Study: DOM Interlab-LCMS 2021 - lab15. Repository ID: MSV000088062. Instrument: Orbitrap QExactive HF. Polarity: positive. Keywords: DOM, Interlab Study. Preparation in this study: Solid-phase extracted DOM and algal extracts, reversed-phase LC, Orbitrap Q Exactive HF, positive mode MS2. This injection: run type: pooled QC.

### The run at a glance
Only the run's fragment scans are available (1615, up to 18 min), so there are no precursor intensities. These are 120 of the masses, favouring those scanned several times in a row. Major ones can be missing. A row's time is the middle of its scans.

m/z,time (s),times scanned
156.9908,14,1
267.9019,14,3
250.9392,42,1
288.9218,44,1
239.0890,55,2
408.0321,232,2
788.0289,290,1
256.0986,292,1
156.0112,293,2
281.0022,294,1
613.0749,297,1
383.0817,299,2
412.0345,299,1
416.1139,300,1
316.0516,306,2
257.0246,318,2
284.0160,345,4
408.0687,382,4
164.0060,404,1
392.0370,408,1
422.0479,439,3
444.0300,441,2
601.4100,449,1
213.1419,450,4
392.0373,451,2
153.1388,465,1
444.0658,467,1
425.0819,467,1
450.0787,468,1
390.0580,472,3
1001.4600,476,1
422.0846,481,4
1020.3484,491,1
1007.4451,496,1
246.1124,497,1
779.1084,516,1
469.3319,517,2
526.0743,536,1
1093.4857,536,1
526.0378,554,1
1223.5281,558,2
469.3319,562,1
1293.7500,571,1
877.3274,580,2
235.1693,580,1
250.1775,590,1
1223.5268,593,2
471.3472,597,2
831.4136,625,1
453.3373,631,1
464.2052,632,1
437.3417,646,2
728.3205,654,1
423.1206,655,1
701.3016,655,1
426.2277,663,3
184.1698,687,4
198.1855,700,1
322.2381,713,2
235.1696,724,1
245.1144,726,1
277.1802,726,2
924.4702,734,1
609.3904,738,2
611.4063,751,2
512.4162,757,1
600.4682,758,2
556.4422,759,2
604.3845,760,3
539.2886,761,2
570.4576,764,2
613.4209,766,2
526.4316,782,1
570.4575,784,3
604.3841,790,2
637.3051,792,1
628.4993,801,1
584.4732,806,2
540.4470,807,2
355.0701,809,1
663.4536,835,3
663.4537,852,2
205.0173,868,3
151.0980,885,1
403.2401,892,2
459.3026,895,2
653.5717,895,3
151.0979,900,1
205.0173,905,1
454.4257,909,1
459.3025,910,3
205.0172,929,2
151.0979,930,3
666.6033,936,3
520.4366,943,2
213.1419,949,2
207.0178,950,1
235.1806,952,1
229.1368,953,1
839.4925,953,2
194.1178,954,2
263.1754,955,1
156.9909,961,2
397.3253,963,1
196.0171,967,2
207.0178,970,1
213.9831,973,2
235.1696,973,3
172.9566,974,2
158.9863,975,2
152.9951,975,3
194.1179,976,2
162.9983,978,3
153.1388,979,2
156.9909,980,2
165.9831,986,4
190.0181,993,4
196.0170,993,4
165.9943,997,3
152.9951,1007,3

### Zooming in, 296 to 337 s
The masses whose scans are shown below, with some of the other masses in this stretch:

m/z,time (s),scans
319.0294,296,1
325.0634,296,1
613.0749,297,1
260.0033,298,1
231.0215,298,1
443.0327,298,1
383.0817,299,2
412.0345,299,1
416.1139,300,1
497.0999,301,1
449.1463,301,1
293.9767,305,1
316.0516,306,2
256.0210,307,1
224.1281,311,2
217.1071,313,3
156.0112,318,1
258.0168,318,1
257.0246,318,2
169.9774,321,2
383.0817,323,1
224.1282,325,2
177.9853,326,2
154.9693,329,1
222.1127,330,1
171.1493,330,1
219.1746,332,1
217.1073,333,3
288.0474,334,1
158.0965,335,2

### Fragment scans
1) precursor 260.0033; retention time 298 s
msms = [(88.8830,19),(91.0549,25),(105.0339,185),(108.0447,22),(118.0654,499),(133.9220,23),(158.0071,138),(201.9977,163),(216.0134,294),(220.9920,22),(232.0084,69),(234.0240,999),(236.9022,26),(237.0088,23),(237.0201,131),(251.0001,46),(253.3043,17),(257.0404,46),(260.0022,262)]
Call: Neutral losses: CO2 to 216.0134. Formula: undetermined. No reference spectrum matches.

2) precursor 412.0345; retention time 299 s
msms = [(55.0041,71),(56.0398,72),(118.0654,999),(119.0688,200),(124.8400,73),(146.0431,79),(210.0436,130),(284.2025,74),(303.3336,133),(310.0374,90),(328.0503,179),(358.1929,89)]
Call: By mass alone: 118.0654 C8H8N+. Formula: undetermined. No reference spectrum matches.

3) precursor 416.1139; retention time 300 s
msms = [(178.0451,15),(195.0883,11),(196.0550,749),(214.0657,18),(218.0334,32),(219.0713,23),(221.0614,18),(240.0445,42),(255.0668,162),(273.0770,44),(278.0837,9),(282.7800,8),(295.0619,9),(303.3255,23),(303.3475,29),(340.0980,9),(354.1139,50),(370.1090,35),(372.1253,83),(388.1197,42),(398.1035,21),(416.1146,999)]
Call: Neutral losses: CO2 to 372.1253. Formula: undetermined. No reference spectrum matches.

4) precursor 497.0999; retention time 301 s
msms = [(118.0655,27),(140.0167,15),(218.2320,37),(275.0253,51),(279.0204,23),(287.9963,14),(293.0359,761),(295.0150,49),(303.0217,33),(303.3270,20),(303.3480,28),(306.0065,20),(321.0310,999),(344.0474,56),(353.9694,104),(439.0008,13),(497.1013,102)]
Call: Tentative formulas, best first: C15H21N4O15+, score 0.21. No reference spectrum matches.

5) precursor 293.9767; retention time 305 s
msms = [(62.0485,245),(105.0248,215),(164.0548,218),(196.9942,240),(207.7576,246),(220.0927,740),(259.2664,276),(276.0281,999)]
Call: Ion formula C9H9KN3O2S2+; adduct and structure open. Another ion of the same compound would help confirm this.

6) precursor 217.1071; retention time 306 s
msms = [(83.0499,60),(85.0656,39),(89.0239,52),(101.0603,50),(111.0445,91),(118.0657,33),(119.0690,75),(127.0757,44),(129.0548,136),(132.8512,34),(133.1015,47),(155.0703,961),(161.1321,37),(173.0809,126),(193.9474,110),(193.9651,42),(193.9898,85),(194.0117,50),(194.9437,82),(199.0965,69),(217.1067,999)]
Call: C10H17O5+; most likely C10H16O5 as [M+H]+. No structure assigned. Confidence 0.84.
Assigned peaks:
217.1067 C10H17O5+ (precursor)
199.0965 C10H15O4+
173.0809 C8H13O4+
155.0703 C8H11O3+
129.0548 C6H9O3+
127.0757 C7H11O2+
111.0445 C6H7O2+
101.0603 C5H9O2+
89.0239 C3H5O3+
85.0656 C5H9O+
83.0499 C5H7O+

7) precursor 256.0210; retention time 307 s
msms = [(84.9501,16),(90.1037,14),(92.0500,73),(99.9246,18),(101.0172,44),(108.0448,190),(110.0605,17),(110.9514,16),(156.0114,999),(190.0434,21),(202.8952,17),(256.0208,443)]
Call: [M+H]+ of Sulfathiazole (C9H9N3O2S2); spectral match. Nc1ccc(S(=O)(=O)Nc2nccs2)cc1. (Benzene and substituted derivatives).
Assigned peaks:
256.0208 C9H10N3O2S2+ (precursor)
190.0434 C9H8N3S+
156.0114 C6H6NO2S+ (*S(=O)(=O)c1ccc(N)cc1)
108.0448 C6H6NO+
101.0172 C3H5N2S+
92.0500 C6H6N+ (*c1ccc(N)cc1)

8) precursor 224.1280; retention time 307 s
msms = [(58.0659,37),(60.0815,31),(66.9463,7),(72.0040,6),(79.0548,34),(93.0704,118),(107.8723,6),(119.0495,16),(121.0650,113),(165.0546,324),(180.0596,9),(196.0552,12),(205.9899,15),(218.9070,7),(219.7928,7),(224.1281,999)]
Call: Ion formula C12H18NO3+; adduct and structure open. Confidence 1.00.
Assigned peaks:
224.1281 C12H18NO3+ (precursor)
165.0546 C9H9O3+
121.0650 C8H9O+
119.0495 C8H7O+
93.0704 C7H9+
79.0548 C6H7+
60.0815 C3H10N+
58.0659 C3H8N+

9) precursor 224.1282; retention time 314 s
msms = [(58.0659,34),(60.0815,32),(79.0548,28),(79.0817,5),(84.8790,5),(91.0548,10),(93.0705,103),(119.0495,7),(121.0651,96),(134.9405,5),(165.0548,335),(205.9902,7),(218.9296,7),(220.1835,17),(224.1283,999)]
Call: Ion formula C12H18NO3+; adduct and structure open. Confidence 1.00.
Assigned peaks:
224.1283 C12H18NO3+ (precursor)
165.0548 C9H9O3+
121.0651 C8H9O+
93.0705 C7H9+
79.0548 C6H7+
60.0815 C3H10N+
58.0659 C3H8N+
Possible structures for C12H18NO3 [M]+ (probability):
tyrosine betaine, C[N+](C)(C)C(Cc1ccc(O)cc1)C(=O)O 0.10
C[N+](C)(C)CC(OC(=O)O)c1ccccc1 (in silico) 0.05
something else 0.85

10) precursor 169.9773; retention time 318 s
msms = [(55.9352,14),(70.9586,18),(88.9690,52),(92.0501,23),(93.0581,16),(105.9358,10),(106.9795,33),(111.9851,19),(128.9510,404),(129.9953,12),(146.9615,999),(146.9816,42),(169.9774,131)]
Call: Reads as inorganic or metal-containing ion. Confidence 0.80.

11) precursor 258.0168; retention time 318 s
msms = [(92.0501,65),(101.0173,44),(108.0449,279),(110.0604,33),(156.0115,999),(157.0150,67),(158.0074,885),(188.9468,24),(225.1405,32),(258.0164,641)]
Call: By mass alone: 108.0449 C6H6NO+, 92.0501 C6H6N+. Formula: undetermined. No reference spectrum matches.

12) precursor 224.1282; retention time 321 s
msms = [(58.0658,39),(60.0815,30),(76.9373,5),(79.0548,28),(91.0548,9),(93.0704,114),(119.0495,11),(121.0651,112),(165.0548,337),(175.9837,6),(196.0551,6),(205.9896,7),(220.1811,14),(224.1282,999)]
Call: Ion formula C12H18NO3+; adduct and structure open. Confidence 1.00.
Assigned peaks:
224.1282 C12H18NO3+ (precursor)
165.0548 C9H9O3+
121.0651 C8H9O+
93.0704 C7H9+
79.0548 C6H7+
60.0815 C3H10N+
58.0658 C3H8N+
Possible structures for C12H18NO3 [M]+ (probability):
tyrosine betaine, C[N+](C)(C)C(Cc1ccc(O)cc1)C(=O)O 0.10
C[N+](C)(C)CC(OC(=O)O)c1ccccc1 (in silico) 0.05
something else 0.85

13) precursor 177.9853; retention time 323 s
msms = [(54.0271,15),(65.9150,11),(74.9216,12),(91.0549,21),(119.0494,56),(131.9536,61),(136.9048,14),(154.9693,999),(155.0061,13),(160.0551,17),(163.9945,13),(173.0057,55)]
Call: Reads as inorganic or metal-containing ion. Confidence 0.80.

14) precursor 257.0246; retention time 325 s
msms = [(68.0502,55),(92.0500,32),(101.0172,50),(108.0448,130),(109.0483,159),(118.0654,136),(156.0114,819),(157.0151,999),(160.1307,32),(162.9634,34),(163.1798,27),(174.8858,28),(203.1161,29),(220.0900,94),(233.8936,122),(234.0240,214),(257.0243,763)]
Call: By mass alone: 118.0654 C8H8N+, 108.0448 C6H6NO+, 68.0502 C4H6N+. Formula: undetermined. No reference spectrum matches.

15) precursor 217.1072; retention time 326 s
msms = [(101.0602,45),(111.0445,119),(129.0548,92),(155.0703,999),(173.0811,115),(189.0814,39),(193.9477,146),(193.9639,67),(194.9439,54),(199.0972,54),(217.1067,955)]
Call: C10H17O5+; most likely C10H16O5 as [M+H]+. No structure assigned. Confidence 0.85.
Assigned peaks:
217.1067 C10H17O5+ (precursor)
199.0972 C10H15O4+
173.0811 C8H13O4+
155.0703 C8H11O3+
129.0548 C6H9O3+
111.0445 C6H7O2+
101.0602 C5H9O2+

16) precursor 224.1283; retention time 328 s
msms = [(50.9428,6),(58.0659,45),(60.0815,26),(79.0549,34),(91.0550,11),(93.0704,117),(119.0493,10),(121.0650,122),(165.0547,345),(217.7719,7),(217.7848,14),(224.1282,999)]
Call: Ion formula C12H18NO3+; adduct and structure open. Confidence 1.00.
Assigned peaks:
224.1282 C12H18NO3+ (precursor)
165.0547 C9H9O3+
121.0650 C8H9O+
93.0704 C7H9+
79.0549 C6H7+
60.0815 C3H10N+
58.0659 C3H8N+
Possible structures for C12H18NO3 [M]+ (probability):
tyrosine betaine, C[N+](C)(C)C(Cc1ccc(O)cc1)C(=O)O 0.10
C[N+](C)(C)CC(OC(=O)O)c1ccccc1 (in silico) 0.05
something else 0.85

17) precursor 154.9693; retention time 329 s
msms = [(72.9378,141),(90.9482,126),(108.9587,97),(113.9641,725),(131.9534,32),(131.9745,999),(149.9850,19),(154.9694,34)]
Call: Reads as inorganic or metal-containing ion. Confidence 0.80.

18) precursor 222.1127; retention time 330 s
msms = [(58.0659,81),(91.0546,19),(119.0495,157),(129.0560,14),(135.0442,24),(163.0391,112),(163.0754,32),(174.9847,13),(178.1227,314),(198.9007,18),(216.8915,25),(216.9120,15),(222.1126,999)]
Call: Ion formula C12H16NO3+; adduct and structure open. Confidence 1.00.
Assigned peaks:
222.1126 C12H16NO3+ (precursor)
178.1227 C11H16NO+
163.0754 C10H11O2+
163.0391 C9H7O3+
135.0442 C8H7O2+
129.0560 C6H9O3+
119.0495 C8H7O+
91.0546 C7H7+
58.0659 C3H8N+

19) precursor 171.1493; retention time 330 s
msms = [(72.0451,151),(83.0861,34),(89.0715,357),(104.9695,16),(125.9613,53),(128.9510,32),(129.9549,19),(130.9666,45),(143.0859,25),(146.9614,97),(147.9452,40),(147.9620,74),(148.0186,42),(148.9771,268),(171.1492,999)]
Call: Tentatively 3-Cyclohexyl-1,1-dimethylurea, CN(C)C(=O)NC1CCCCC1 (C9H18N2O, [M+H]+).

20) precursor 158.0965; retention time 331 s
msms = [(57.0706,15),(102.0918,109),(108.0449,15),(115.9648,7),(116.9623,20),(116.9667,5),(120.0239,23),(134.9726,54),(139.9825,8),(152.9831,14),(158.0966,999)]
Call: By mass alone: 57.0706 C4H9+. Formula: undetermined. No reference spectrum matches.

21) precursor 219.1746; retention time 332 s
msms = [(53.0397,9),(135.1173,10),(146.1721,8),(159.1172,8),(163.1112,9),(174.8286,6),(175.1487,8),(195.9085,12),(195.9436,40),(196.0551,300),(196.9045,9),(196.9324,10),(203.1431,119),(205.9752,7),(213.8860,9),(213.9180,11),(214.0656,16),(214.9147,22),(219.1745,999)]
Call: Tentative composition C15H23O+.

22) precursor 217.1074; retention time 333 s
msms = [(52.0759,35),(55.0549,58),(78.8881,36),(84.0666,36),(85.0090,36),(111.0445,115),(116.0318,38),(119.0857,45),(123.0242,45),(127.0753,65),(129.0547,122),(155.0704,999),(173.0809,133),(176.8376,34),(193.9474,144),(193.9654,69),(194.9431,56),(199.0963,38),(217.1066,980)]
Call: C10H17O5+; most likely C10H16O5 as [M+H]+. No structure assigned. Confidence 0.83.
Assigned peaks:
217.1066 C10H17O5+ (precursor)
173.0809 C8H13O4+
155.0704 C8H11O3+
129.0547 C6H9O3+
127.0753 C7H11O2+
119.0857 C9H11+
111.0445 C6H7O2+
55.0549 C4H7+

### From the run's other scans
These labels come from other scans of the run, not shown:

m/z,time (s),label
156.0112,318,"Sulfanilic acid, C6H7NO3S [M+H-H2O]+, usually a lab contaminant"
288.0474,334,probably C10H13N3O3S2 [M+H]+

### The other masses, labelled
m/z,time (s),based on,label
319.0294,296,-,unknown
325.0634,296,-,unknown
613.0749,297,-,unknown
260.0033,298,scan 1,unknown
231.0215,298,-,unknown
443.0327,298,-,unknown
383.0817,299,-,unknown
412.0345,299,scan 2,unknown
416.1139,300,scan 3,unknown
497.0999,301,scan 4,unknown
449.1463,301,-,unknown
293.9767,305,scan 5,probably C9H9KN3O2S2+
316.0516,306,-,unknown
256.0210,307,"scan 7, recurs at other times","putatively Sulfathiazole, C9H9N3O2S2 [M+H]+, often an added standard (perhaps background, or a peak's tail)"
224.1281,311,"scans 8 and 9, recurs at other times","C12H18NO3+ (perhaps background, or a peak's tail)"
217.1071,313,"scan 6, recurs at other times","probably C10H16O5 [M+H]+ (perhaps background, or a peak's tail)"
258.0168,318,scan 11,unknown
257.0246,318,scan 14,unknown
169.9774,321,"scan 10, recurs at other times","probably an inorganic or metal-containing ion (perhaps background, or a peak's tail)"
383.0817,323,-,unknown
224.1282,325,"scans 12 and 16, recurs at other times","C12H18NO3+ (perhaps background, or a peak's tail)"
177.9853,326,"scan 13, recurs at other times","probably an inorganic or metal-containing ion (perhaps background, or a peak's tail)"
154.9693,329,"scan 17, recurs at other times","probably an inorganic or metal-containing ion (perhaps background, or a peak's tail)"
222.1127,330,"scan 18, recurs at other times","C12H16NO3+ (perhaps background, or a peak's tail)"
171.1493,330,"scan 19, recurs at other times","tentatively 3-Cyclohexyl-1,1-dimethylurea, C9H18N2O [M+H]+ (perhaps background, or a peak's tail)"
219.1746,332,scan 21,tentatively C15H23O+
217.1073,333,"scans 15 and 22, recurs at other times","probably C10H16O5 [M+H]+ (perhaps background, or a peak's tail)"
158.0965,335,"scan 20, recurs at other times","unknown (perhaps background, or a peak's tail)"